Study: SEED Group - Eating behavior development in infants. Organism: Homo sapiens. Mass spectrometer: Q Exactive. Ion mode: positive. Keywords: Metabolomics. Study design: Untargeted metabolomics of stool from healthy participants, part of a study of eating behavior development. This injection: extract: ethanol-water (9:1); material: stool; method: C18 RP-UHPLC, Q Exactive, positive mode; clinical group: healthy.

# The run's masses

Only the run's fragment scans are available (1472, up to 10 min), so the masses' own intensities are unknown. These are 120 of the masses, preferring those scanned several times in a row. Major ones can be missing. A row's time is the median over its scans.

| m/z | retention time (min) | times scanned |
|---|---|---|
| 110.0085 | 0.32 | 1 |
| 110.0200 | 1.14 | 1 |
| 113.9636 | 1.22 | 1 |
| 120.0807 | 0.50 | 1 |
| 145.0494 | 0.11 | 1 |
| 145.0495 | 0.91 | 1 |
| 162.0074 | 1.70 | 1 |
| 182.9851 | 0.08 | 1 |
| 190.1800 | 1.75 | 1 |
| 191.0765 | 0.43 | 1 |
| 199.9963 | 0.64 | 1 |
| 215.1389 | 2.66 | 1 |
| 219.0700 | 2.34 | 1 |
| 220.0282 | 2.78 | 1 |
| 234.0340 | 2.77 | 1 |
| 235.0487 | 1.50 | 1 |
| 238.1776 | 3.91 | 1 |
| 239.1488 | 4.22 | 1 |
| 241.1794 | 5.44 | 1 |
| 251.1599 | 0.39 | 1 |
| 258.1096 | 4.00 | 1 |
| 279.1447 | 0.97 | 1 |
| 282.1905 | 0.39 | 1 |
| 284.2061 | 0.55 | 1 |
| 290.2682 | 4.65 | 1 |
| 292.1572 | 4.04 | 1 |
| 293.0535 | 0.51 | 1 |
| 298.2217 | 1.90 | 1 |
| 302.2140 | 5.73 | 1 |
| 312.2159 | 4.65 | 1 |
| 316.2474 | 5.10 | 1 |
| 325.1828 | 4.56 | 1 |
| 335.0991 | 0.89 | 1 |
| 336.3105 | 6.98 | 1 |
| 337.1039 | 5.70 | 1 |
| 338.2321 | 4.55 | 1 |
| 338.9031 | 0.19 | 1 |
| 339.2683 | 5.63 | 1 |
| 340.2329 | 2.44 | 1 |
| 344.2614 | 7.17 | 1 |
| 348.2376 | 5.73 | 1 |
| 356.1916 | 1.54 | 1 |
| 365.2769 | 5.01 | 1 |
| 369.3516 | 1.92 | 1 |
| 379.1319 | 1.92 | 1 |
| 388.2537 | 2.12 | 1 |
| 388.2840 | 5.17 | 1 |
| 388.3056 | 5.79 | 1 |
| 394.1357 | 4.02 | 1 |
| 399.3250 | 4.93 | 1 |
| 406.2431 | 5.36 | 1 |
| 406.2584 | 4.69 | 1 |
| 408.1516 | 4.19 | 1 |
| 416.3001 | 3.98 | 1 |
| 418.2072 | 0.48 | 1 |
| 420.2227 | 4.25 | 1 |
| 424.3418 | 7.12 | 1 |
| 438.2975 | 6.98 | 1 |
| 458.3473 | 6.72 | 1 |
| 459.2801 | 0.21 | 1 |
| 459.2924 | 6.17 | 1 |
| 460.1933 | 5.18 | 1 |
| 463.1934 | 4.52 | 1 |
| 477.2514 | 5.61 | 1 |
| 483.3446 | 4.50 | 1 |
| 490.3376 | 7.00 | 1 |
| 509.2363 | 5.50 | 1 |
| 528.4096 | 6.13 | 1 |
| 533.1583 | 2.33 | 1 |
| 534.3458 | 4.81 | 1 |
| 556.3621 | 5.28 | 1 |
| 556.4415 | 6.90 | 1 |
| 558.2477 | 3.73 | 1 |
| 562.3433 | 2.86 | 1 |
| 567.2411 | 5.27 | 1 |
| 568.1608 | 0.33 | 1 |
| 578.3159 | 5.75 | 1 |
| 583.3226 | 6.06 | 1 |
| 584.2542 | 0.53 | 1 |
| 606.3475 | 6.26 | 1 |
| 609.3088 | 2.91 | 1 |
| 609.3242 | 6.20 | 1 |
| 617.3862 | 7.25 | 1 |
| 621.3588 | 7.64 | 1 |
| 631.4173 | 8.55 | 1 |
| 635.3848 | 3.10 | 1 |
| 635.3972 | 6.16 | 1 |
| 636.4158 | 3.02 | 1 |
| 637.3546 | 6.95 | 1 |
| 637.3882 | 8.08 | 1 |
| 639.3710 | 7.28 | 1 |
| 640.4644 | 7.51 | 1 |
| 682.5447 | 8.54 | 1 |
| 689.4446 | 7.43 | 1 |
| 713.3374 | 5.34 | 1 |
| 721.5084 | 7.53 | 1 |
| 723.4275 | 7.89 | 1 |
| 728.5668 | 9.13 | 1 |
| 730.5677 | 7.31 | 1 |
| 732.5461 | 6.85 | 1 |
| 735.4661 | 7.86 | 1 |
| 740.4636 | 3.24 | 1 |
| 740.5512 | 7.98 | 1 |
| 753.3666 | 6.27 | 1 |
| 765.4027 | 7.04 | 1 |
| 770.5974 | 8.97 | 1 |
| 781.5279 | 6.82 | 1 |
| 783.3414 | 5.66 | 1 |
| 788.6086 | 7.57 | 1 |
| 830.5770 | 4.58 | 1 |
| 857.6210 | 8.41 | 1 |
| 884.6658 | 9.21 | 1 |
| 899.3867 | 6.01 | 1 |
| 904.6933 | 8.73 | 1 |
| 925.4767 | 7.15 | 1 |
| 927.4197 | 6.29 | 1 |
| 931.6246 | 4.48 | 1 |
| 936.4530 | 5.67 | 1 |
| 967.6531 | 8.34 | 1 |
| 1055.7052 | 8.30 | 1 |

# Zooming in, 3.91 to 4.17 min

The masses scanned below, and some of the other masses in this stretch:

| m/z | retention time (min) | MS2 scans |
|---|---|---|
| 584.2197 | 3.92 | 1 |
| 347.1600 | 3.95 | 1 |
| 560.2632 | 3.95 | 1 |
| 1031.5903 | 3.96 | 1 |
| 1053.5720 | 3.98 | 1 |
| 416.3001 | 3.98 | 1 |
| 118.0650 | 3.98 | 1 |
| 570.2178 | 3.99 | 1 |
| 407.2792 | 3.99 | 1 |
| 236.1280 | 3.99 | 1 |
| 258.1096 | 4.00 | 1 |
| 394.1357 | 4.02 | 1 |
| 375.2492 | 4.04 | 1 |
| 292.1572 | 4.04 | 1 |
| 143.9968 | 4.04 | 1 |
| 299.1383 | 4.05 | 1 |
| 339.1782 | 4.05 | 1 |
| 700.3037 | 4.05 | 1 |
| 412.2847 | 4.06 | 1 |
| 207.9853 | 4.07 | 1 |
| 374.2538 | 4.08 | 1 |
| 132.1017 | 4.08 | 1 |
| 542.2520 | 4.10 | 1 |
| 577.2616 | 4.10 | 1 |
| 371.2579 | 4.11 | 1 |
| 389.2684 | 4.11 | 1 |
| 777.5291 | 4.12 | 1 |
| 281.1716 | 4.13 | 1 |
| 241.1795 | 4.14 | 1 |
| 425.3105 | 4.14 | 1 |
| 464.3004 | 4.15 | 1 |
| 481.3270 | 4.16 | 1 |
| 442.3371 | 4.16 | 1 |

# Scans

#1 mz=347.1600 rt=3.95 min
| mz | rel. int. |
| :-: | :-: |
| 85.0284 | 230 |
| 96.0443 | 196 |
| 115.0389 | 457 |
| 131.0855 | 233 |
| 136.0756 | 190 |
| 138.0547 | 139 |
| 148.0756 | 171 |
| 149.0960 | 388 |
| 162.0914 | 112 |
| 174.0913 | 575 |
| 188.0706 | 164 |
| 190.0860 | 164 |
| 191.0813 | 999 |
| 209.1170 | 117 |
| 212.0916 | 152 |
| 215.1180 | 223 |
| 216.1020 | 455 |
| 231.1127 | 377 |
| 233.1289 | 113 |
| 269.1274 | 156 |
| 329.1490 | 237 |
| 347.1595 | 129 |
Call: Tentative composition C18H23N2O5+.
Assigned peaks: m/z 347.1595 precursor; m/z 329.1490 C18H21N2O4+; m/z 269.1274 C16H17N2O2+; m/z 233.1289 C13H17N2O2+; m/z 231.1127 C13H15N2O2+; m/z 216.1020 C13H14NO2+; m/z 215.1180 C13H15N2O+; m/z 212.0916 C10H14NO4+; m/z 209.1170 C12H17O3+; m/z 191.0813 C10H11N2O2+; m/z 190.0860 C11H12NO2+; m/z 188.0706 C11H10NO2+; m/z 174.0913 C11H12NO+; m/z 162.0914 C10H12NO+; m/z 149.0960 C10H13O+; m/z 148.0756 C9H10NO+; m/z 138.0547 C7H8NO2+; m/z 136.0756 C8H10NO+; m/z 131.0855 C10H11+; m/z 115.0389 C5H7O3+; m/z 96.0443 C5H6NO+; m/z 85.0284 C4H5O2+

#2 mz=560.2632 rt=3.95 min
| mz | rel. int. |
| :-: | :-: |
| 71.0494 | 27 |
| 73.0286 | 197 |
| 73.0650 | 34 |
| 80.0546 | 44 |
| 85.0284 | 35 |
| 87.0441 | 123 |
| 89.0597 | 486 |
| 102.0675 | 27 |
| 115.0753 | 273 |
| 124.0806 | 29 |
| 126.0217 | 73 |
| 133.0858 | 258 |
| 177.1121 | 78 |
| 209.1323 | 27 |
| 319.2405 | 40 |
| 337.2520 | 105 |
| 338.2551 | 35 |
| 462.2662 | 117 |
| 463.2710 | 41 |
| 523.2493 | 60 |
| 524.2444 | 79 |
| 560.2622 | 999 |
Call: Ranked ion formulas (unconfirmed): C28H43NNaO7S+ 0.09. Fragments with one fitting formula: 115.0753 C6H11O2+, 89.0597 C4H9O2+, 87.0441 C4H7O2+, 85.0284 C4H5O2+, 73.0650 C4H9O+, 73.0286 C3H5O2+, 71.0494 C4H7O+. Commonly read as 89.0597 (polyethylene glycol unit), though other structures fit.

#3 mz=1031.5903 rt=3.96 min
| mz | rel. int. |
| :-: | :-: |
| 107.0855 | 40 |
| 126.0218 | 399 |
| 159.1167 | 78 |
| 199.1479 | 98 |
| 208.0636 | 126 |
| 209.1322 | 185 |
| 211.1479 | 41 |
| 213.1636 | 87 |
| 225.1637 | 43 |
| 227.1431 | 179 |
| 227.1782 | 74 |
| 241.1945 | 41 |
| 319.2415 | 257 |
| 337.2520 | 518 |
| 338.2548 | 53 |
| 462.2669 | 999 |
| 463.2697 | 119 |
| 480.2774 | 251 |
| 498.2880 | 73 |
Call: Composition C52H91N2O14S2+; not identified further. Likely class: Steroids and steroid derivatives.
Assigned peaks: m/z 498.2880 C26H44NO6S+; m/z 480.2774 C26H42NO5S+; m/z 462.2669 C26H40NO4S+; m/z 241.1945 C18H25+; m/z 227.1431 C16H19O+; m/z 225.1637 C17H21+; m/z 213.1636 C16H21+; m/z 211.1479 C16H19+; m/z 208.0636 C7H14NO4S+; m/z 199.1479 C15H19+; m/z 159.1167 C12H15+; m/z 126.0218 C2H8NO3S+; m/z 107.0855 C8H11+

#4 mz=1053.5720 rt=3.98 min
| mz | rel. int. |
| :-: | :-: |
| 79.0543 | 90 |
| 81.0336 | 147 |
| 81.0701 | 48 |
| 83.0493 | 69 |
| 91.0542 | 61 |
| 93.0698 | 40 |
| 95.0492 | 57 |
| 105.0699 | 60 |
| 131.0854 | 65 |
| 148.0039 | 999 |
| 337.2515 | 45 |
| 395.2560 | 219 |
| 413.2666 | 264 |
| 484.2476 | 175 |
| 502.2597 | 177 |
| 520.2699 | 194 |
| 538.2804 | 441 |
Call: Composition C52H90N2NaO14S2+; not identified further. Likely class: Steroids and steroid derivatives.
Assigned peaks: m/z 148.0039 C2H7NNaO3S+; m/z 131.0854 C10H11+; m/z 105.0699 C8H9+; m/z 95.0492 C6H7O+; m/z 93.0698 C7H9+; m/z 91.0542 C7H7+; m/z 83.0493 C5H7O+; m/z 81.0701 C6H9+; m/z 81.0336 C5H5O+; m/z 79.0543 C6H7+

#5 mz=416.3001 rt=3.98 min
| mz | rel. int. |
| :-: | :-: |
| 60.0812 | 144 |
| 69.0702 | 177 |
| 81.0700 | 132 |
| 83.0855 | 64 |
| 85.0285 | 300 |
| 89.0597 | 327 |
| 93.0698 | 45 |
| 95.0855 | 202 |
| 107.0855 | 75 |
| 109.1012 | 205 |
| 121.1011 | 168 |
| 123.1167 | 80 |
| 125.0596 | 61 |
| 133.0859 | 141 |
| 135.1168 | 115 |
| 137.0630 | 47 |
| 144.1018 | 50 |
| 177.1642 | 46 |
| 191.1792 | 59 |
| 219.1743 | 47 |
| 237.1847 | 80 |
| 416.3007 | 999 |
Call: Level 3: CAR 15:1;O2 | C22H41NO6 | [M+H]+.
Assigned peaks: m/z 416.3007 precursor; m/z 237.1847 C15H25O2+; m/z 219.1743 C15H23O+; m/z 191.1792 C14H23+; m/z 177.1642 C13H21+; m/z 144.1018 C7H14NO2+; m/z 135.1168 C10H15+; m/z 125.0596 C7H9O2+; m/z 123.1167 C9H15+; m/z 121.1011 C9H13+; m/z 109.1012 C8H13+; m/z 107.0855 C8H11+; m/z 95.0855 C7H11+; m/z 93.0698 C7H9+; m/z 85.0285 C4H5O2+; m/z 83.0855 C6H11+; m/z 81.0700 C6H9+; m/z 69.0702 C5H9+; m/z 60.0812 C3H10N+

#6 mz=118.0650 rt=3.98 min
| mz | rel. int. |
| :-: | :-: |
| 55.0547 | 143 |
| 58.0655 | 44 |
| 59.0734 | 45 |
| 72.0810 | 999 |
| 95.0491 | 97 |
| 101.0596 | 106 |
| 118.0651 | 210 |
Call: Tentative composition C8H8N+. This spectrum alone may not be enough to confirm it. Much of the strong signal is not assigned to this ion.

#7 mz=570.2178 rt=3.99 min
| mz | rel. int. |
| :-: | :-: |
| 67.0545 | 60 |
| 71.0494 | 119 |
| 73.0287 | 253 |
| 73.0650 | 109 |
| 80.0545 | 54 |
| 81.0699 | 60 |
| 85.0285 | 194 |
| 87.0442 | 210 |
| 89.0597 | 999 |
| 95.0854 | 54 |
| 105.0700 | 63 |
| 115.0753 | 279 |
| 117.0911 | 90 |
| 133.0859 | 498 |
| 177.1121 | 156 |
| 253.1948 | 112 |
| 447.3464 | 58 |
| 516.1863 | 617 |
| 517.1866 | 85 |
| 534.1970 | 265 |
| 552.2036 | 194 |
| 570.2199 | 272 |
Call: Formula only (level 4): ion C26H36NO13+; adduct uncertain.
Assigned peaks: m/z 570.2199 precursor; m/z 534.1970 C26H32NO11+; m/z 516.1863 C26H30NO10+; m/z 253.1948 C19H25+; m/z 177.1121 C8H17O4+; m/z 117.0911 C6H13O2+; m/z 115.0753 C6H11O2+; m/z 105.0700 C8H9+; m/z 95.0854 C7H11+; m/z 89.0597 C4H9O2+; m/z 87.0442 C4H7O2+; m/z 85.0285 C4H5O2+; m/z 81.0699 C6H9+; m/z 73.0650 C4H9O+; m/z 73.0287 C3H5O2+; m/z 71.0494 C4H7O+; m/z 67.0545 C5H7+

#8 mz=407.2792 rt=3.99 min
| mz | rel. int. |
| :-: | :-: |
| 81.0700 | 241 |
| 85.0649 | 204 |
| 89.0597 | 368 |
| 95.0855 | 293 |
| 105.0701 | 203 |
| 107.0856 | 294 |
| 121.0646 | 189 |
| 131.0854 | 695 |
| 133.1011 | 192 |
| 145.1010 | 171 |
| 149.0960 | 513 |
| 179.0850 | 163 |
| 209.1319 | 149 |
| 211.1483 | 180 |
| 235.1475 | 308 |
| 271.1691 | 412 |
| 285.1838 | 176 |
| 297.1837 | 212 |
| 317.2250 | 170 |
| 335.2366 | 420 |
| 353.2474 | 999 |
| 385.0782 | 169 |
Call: C24H39O5+; most likely C24H38O5 as [M+H]+. No structure assigned.
Assigned peaks: m/z 353.2474 C24H33O2+; m/z 335.2366 C24H31O+; m/z 317.2250 C24H29+; m/z 211.1483 C16H19+; m/z 209.1319 C16H17+; m/z 179.0850 C14H11+; m/z 149.0960 C10H13O+; m/z 145.1010 C11H13+; m/z 131.0854 C10H11+; m/z 121.0646 C8H9O+; m/z 107.0856 C8H11+; m/z 105.0701 C8H9+; m/z 95.0855 C7H11+; m/z 85.0649 C5H9O+; m/z 81.0700 C6H9+

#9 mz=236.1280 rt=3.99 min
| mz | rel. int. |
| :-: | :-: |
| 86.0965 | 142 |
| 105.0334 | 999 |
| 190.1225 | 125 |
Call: C13H18NO3+; most likely C13H17NO3 as [M+H]+. No structure assigned.
Ranked candidates for C13H17NO3 [M+H]+: Benzoyl-dl-leucine, CC(C)CC(NC(=O)c1ccccc1)C(=O)O: 0.12; 2-benzamidohexanoic acid, CCCCC(NC(=O)c1ccccc1)C(=O)O: 0.09; 2-benzamido-3-methylpentanoic acid, CCC(C)C(NC(=O)c1ccccc1)C(=O)O: 0.08; not listed: 0.71
Assigned peaks: m/z 190.1225 C12H16NO+; m/z 105.0334 C7H5O+; m/z 86.0965 C5H12N+

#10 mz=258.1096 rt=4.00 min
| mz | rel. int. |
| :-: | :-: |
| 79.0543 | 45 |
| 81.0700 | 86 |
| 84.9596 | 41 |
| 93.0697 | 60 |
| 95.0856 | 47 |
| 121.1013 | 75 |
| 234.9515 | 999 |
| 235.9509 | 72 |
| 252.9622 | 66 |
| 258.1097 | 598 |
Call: Elutes with scan 9, and together they fit one molecule, C13H17NO3, as [M+H]+ there and [M+Na]+ here. So this ion is probably C13H17NNaO3+.

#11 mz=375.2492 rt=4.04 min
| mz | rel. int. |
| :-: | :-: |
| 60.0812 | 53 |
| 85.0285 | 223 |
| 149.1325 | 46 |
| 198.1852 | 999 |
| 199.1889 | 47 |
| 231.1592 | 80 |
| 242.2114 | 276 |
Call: Ranked ion formulas (unconfirmed): C18H35N2O6+ 0.26. Fragments with one fitting formula: 85.0285 C4H5O2+, 60.0812 C3H10N+. Commonly read as 85.0285 (the acylcarnitine marker), though other structures fit.

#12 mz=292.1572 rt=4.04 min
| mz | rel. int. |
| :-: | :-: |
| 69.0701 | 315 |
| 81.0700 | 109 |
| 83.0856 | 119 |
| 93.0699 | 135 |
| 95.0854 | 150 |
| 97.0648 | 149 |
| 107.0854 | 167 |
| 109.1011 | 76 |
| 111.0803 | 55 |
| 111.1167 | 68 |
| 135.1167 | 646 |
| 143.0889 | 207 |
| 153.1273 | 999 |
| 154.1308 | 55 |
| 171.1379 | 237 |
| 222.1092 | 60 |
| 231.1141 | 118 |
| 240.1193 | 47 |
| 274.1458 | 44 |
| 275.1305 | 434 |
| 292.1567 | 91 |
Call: Composition C13H26NO4S+; not identified further. Likely class: Carboxylic acids and derivatives.
Assigned peaks: m/z 292.1567 precursor; m/z 275.1305 C13H23O4S+; m/z 171.1379 C10H19O2+; m/z 153.1273 C10H17O+; m/z 143.0889 C8H15S+; m/z 135.1167 C10H15+; m/z 111.1167 C8H15+; m/z 111.0803 C7H11O+; m/z 109.1011 C8H13+; m/z 107.0854 C8H11+; m/z 97.0648 C6H9O+; m/z 95.0854 C7H11+; m/z 93.0699 C7H9+; m/z 83.0856 C6H11+; m/z 81.0700 C6H9+; m/z 69.0701 C5H9+

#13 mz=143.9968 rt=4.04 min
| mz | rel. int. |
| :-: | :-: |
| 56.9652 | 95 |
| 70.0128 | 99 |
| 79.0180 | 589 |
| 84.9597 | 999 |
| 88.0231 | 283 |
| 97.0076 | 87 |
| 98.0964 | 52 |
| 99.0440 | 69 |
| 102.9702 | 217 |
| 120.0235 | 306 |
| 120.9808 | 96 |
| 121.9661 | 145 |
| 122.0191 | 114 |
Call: Reads as inorganic or metal-containing ion. This scan alone may not settle the call.

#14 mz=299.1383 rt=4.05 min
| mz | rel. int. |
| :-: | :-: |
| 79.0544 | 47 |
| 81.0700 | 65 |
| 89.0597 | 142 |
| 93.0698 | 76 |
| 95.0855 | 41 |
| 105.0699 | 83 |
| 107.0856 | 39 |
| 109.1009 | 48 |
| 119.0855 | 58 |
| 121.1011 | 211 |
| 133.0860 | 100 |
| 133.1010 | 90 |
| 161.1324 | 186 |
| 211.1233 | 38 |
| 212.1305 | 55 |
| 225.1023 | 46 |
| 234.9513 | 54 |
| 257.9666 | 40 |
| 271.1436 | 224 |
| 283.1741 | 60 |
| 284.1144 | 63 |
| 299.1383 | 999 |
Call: C17H19N2O3+; most likely C17H18N2O3 as [M+H]+. No structure assigned. This scan alone may not settle the call.
Assigned peaks: m/z 299.1383 precursor; m/z 284.1144 C16H16N2O3+•; m/z 271.1436 C16H19N2O2+; m/z 225.1023 C14H13N2O+; m/z 212.1305 C14H16N2+•; m/z 211.1233 C14H15N2+; m/z 121.1011 C9H13+; m/z 119.0855 C9H11+; m/z 109.1009 C8H13+; m/z 107.0856 C8H11+; m/z 105.0699 C8H9+; m/z 95.0855 C7H11+; m/z 93.0698 C7H9+; m/z 81.0700 C6H9+; m/z 79.0544 C6H7+

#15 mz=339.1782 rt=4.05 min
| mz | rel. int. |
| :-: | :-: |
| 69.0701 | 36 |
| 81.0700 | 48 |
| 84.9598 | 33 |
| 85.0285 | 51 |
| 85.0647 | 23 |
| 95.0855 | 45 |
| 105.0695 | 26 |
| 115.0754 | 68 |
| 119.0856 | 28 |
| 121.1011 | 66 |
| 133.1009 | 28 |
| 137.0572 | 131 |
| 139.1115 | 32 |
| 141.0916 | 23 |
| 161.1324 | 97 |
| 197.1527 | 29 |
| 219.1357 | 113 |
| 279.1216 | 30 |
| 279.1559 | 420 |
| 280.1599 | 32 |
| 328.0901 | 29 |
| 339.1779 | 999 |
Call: C16H28NaO6+; most likely C16H28O6 as [M+Na]+. No structure assigned.
Assigned peaks: m/z 339.1779 precursor; m/z 279.1559 C14H24NaO4+; m/z 219.1357 C12H20NaO2+; m/z 197.1527 C12H21O2+; m/z 161.1324 C12H17+; m/z 141.0916 C8H13O2+; m/z 139.1115 C9H15O+; m/z 137.0572 C6H10NaO2+; m/z 121.1011 C9H13+; m/z 119.0856 C9H11+; m/z 115.0754 C6H11O2+; m/z 105.0695 C8H9+; m/z 95.0855 C7H11+; m/z 85.0647 C5H9O+; m/z 85.0285 C4H5O2+; m/z 81.0700 C6H9+; m/z 69.0701 C5H9+

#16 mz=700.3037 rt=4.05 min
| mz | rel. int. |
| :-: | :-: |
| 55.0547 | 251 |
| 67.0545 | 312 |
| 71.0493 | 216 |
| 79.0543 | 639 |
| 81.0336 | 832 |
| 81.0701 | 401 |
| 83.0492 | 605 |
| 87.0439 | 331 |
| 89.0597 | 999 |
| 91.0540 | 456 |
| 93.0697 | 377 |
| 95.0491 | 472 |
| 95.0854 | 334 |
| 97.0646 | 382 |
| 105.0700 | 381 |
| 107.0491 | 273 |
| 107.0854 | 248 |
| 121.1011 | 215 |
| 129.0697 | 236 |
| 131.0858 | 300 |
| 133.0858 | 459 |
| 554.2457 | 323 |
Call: Ranked ion formulas (unconfirmed): C29H50NO18+ 0.25. Mass differences fit C6H10O4 to 554.2457. Fragments with one fitting formula: 131.0858 C10H11+, 129.0697 C10H9+, 121.1011 C9H13+, 107.0854 C8H11+, 107.0491 C7H7O+, 105.0700 C8H9+, 97.0646 C6H9O+, 95.0854 C7H11+, 95.0491 C6H7O+, 93.0697 C7H9+, 91.0540 C7H7+, 89.0597 C4H9O2+, 87.0439 C4H7O2+, 83.0492 C5H7O+, 81.0701 C6H9+, 81.0336 C5H5O+, 79.0543 C6H7+, 71.0493 C4H7O+, 67.0545 C5H7+, 55.0547 C4H7+. Commonly read as 91.0540 (benzyl or tropylium), 89.0597 (polyethylene glycol unit), though other structures fit.

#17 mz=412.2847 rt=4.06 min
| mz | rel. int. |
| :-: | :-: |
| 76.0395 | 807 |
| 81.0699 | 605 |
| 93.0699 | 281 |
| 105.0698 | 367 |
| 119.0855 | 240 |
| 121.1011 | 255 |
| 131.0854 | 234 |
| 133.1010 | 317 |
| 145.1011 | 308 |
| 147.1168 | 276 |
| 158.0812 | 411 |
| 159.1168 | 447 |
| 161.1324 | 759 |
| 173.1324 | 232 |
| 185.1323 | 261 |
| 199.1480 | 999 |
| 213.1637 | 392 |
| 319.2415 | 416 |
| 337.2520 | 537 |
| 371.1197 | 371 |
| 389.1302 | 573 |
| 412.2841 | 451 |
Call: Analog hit: Glycoursodeoxycholic acid | CC(CCC(=O)NCC(=O)O)C1CCC2C3C(O)CC4CC(O)CCC4(C)C3CCC12C | [M+H-2H2O]+ | delta -2.0157 | -H2. Ion formula C26H38NO3+. Treat the relationship as a lead only.
Assigned peaks: m/z 412.2841 precursor; m/z 337.2520 C24H33O+; m/z 319.2415 C24H31+; m/z 213.1637 C16H21+; m/z 199.1480 C15H19+; m/z 185.1323 C14H17+; m/z 173.1324 C13H17+; m/z 161.1324 C12H17+; m/z 159.1168 C12H15+; m/z 158.0812 C7H12NO3+; m/z 147.1168 C11H15+; m/z 145.1011 C11H13+; m/z 131.0854 C10H11+; m/z 121.1011 C9H13+; m/z 119.0855 C9H11+; m/z 105.0698 C8H9+; m/z 93.0699 C7H9+; m/z 81.0699 C6H9+; m/z 76.0395 C2H6NO2+

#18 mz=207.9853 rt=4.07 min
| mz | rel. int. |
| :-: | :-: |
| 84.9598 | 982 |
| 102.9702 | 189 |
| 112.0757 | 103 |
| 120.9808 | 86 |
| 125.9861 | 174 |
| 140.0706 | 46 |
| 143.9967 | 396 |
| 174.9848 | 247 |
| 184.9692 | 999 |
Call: Reads as inorganic or metal-containing ion.

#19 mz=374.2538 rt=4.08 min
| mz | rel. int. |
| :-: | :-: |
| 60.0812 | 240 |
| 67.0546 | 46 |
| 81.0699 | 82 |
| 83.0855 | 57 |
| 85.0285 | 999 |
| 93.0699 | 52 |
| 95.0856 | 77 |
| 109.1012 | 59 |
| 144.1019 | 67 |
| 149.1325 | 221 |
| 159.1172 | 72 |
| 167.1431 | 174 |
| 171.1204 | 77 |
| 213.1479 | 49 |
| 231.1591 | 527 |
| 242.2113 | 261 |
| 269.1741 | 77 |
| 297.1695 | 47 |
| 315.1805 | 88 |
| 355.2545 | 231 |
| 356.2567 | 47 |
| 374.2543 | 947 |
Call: Fragments are those of a acylcarnitine. Mass fits CAR 12:1;O2, C19H35NO6, as [M+H]+. Only the carbons, unsaturation and extra oxygens of the chain are known.
Assigned peaks: m/z 374.2543 precursor; m/z 315.1805 C16H27O6+; m/z 297.1695 C16H25O5+; m/z 269.1741 C15H25O4+; m/z 242.2113 C14H28NO2+; m/z 231.1591 C12H23O4+; m/z 213.1479 C12H21O3+; m/z 167.1431 C11H19O+; m/z 159.1172 C12H15+; m/z 149.1325 C11H17+; m/z 144.1019 C7H14NO2+; m/z 109.1012 C8H13+; m/z 95.0856 C7H11+; m/z 93.0699 C7H9+; m/z 85.0285 C4H5O2+; m/z 83.0855 C6H11+; m/z 81.0699 C6H9+; m/z 67.0546 C5H7+; m/z 60.0812 C3H10N+

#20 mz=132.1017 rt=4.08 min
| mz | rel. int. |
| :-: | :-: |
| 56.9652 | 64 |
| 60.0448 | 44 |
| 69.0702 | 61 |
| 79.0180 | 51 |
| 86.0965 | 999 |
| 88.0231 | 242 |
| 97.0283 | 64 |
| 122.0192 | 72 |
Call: [M+H]+ of C6H13NO2; a weak lead is Leucine, CC(C)CC(N)C(=O)O or something close to it. Likely class: Carboxylic acids and derivatives.
Assigned peaks: m/z 86.0965 C5H12N+; m/z 69.0702 C5H9+; m/z 60.0448 C2H6NO+

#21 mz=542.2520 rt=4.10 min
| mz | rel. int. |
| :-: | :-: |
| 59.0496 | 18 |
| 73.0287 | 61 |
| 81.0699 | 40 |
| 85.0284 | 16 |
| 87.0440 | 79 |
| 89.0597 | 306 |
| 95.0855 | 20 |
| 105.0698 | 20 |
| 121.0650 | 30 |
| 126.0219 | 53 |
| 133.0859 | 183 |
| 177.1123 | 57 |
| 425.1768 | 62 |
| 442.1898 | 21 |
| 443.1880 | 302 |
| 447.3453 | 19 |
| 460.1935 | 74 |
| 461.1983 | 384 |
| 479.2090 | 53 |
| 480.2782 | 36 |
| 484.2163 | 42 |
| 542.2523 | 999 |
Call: Ranked ion formulas (unconfirmed): C25H40N3O8S+ 0.10. Fragments with one fitting formula: 121.0650 C8H9O+, 105.0698 C8H9+, 95.0855 C7H11+, 89.0597 C4H9O2+, 87.0440 C4H7O2+, 81.0699 C6H9+, 73.0287 C3H5O2+. Commonly read as 89.0597 (polyethylene glycol unit), though other structures fit.

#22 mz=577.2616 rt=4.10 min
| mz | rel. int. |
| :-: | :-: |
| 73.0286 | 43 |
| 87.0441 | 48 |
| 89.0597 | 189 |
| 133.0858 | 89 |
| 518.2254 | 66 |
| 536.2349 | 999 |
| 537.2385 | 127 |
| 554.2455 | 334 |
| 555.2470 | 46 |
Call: Fragments with one fitting formula: 89.0597 C4H9O2+. Commonly read as 89.0597 (polyethylene glycol unit), though other structures fit.

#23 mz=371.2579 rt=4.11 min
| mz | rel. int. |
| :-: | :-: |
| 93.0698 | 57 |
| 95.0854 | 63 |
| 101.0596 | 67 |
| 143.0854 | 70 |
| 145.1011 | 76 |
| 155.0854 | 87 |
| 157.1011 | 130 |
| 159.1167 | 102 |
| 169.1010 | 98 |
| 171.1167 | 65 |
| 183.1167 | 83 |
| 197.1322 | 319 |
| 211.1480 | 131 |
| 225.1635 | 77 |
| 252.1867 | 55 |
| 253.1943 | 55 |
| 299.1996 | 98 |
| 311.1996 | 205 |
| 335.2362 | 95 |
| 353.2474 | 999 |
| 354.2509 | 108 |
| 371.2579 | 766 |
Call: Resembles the [M+H-2H2O]+ spectrum of Cygnocholic acid (CC(CCC(=O)O)C1CC(O)C2C3C(O)CC4CC(O)CCC4(C)C3CCC12C, m/z 373.2737); the precursor differs by -H2. Ion formula C24H35O3+. The link is tentative.
Assigned peaks: m/z 371.2579 precursor; m/z 353.2474 C24H33O2+; m/z 335.2362 C24H31O+; m/z 311.1996 C21H27O2+; m/z 299.1996 C20H27O2+; m/z 253.1943 C19H25+; m/z 225.1635 C17H21+; m/z 211.1480 C16H19+; m/z 197.1322 C15H17+; m/z 183.1167 C14H15+; m/z 171.1167 C13H15+; m/z 169.1010 C13H13+; m/z 159.1167 C12H15+; m/z 157.1011 C12H13+; m/z 155.0854 C12H11+; m/z 145.1011 C11H13+; m/z 143.0854 C11H11+; m/z 95.0854 C7H11+; m/z 93.0698 C7H9+

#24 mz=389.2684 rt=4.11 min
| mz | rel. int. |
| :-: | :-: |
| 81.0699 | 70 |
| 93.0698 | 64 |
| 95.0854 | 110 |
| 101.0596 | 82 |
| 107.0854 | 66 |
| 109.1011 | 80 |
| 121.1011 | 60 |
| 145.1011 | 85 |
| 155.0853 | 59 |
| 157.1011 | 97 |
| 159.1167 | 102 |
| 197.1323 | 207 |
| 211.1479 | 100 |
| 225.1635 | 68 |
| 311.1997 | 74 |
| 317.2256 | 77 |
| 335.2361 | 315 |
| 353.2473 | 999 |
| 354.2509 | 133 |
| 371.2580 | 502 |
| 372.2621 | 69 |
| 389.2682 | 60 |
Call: [M+H-2H2O]+ of 3alpha,6beta,7beta,12alpha-Tetrahydroxy-5beta-cholan-24-oic Acid (C24H40O6); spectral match. CC(CCC(=O)O)C1CCC2C3C(O)C(O)C4CC(O)CCC4(C)C3CC(O)C12C. Belongs to Lipids and lipid-like molecules > Steroids and steroid derivatives.
Assigned peaks: m/z 389.2682 precursor; m/z 371.2580 C24H35O3+; m/z 353.2473 C24H33O2+; m/z 335.2361 C24H31O+; m/z 317.2256 C24H29+; m/z 311.1997 C21H27O2+; m/z 225.1635 C17H21+; m/z 211.1479 C16H19+; m/z 197.1323 C15H17+; m/z 159.1167 C12H15+; m/z 157.1011 C12H13+; m/z 145.1011 C11H13+; m/z 121.1011 C9H13+; m/z 107.0854 C8H11+; m/z 95.0854 C7H11+

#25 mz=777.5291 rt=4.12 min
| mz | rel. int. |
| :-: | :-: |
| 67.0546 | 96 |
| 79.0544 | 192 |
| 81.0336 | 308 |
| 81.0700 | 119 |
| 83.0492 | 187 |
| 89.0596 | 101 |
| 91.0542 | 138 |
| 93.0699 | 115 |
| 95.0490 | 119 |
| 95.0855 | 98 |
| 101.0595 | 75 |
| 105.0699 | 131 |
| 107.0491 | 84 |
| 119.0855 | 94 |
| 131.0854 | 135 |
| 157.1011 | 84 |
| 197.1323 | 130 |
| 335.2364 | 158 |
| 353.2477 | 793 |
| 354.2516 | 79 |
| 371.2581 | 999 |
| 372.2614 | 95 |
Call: Tentative composition C48H73O8+. Another ion of the same compound would help confirm this.
Assigned peaks: m/z 371.2581 C24H35O3+; m/z 353.2477 C24H33O2+; m/z 335.2364 C24H31O+; m/z 197.1323 C15H17+; m/z 157.1011 C12H13+; m/z 131.0854 C10H11+; m/z 119.0855 C9H11+; m/z 107.0491 C7H7O+; m/z 105.0699 C8H9+; m/z 101.0595 C5H9O2+; m/z 95.0855 C7H11+; m/z 95.0490 C6H7O+; m/z 93.0699 C7H9+; m/z 91.0542 C7H7+; m/z 83.0492 C5H7O+; m/z 81.0700 C6H9+; m/z 81.0336 C5H5O+; m/z 79.0544 C6H7+; m/z 67.0546 C5H7+

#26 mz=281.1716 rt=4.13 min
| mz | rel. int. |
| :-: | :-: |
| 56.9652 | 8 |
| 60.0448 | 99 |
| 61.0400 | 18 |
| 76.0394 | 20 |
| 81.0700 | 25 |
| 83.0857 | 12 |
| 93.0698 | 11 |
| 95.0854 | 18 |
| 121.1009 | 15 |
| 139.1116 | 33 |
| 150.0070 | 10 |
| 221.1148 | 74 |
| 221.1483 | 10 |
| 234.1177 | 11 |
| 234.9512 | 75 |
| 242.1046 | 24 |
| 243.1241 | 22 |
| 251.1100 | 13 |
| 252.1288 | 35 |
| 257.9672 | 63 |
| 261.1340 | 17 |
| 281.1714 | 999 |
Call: Tentative composition C14H26NaO4+. This scan alone may not settle the call.

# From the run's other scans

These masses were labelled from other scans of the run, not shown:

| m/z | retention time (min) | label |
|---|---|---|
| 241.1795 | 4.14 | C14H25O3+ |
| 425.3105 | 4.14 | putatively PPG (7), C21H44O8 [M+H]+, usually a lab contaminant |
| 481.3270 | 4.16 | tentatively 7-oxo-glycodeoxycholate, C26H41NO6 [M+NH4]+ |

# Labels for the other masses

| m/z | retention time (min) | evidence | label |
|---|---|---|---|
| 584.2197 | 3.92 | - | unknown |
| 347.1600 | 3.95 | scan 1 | tentatively C18H23N2O5+ |
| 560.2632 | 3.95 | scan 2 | unknown |
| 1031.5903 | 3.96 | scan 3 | C52H91N2O14S2+ |
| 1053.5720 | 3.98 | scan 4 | C52H90N2NaO14S2+ |
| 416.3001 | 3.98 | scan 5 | CAR 15:1;O2, C22H41NO6 [M+H]+ |
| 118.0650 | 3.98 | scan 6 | tentatively C8H8N+ (the spectrum may be mixed) |
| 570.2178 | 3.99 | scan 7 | C26H36NO13+ |
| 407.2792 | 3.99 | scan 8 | probably C24H38O5 [M+H]+ |
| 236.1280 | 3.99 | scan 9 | probably C13H17NO3 [M+H]+ |
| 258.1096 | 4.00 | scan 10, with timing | probably [M+Na]+ of the molecule that gives 236.1280 (C13H17NO3) |
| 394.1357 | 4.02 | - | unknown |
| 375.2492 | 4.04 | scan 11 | unknown |
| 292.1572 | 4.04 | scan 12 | C13H26NO4S+ |
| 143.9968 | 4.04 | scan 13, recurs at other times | probably an inorganic or metal-containing ion (perhaps background, or a peak's tail) |
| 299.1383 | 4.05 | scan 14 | probably C17H18N2O3 [M+H]+ |
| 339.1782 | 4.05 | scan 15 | probably C16H28O6 [M+Na]+ |
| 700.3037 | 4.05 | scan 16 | unknown |
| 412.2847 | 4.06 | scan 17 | C26H38NO3+ |
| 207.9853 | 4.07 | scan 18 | probably an inorganic or metal-containing ion |
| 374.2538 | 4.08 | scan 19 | CAR 12:1;O2, C19H35NO6 [M+H]+ |
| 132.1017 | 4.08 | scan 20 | tentatively Leucine or an isomer, C6H13NO2 [M+H]+ |
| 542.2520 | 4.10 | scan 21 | unknown |
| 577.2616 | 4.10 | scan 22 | unknown |
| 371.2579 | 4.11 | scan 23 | C24H35O3+ |
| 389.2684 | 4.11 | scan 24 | putatively 3alpha,6beta,7beta,12alpha-Tetrahydroxy-5beta-cholan-24-oic Acid, C24H40O6 [M+H-2H2O]+ |
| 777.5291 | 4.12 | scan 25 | tentatively C48H73O8+ |
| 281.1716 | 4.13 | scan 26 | tentatively C14H26NaO4+ |
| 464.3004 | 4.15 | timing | probably [M+H]+ of the molecule that gives 481.3270 (tentatively 7-oxo-glycodeoxycholate) |
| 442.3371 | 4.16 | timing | probably [M+NH4]+ of the molecule that gives 425.3105 (putatively PPG (7)), usually a lab contaminant |

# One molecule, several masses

- At 3.99 min, 2 masses probably come from one molecule, C13H17NO3: 236.1280 [M+H]+ and 258.1096 [M+Na]+.
- At 4.14 min, 2 masses probably come from one molecule, putatively PPG (7) (C21H44O8), usually a lab contaminant: 425.3105 [M+H]+ and 442.3371 [M+NH4]+.
- At 4.16 min, 2 masses probably come from one molecule, tentatively 7-oxo-glycodeoxycholate (C26H41NO6): 481.3270 [M+NH4]+ and 464.3004 [M+H]+.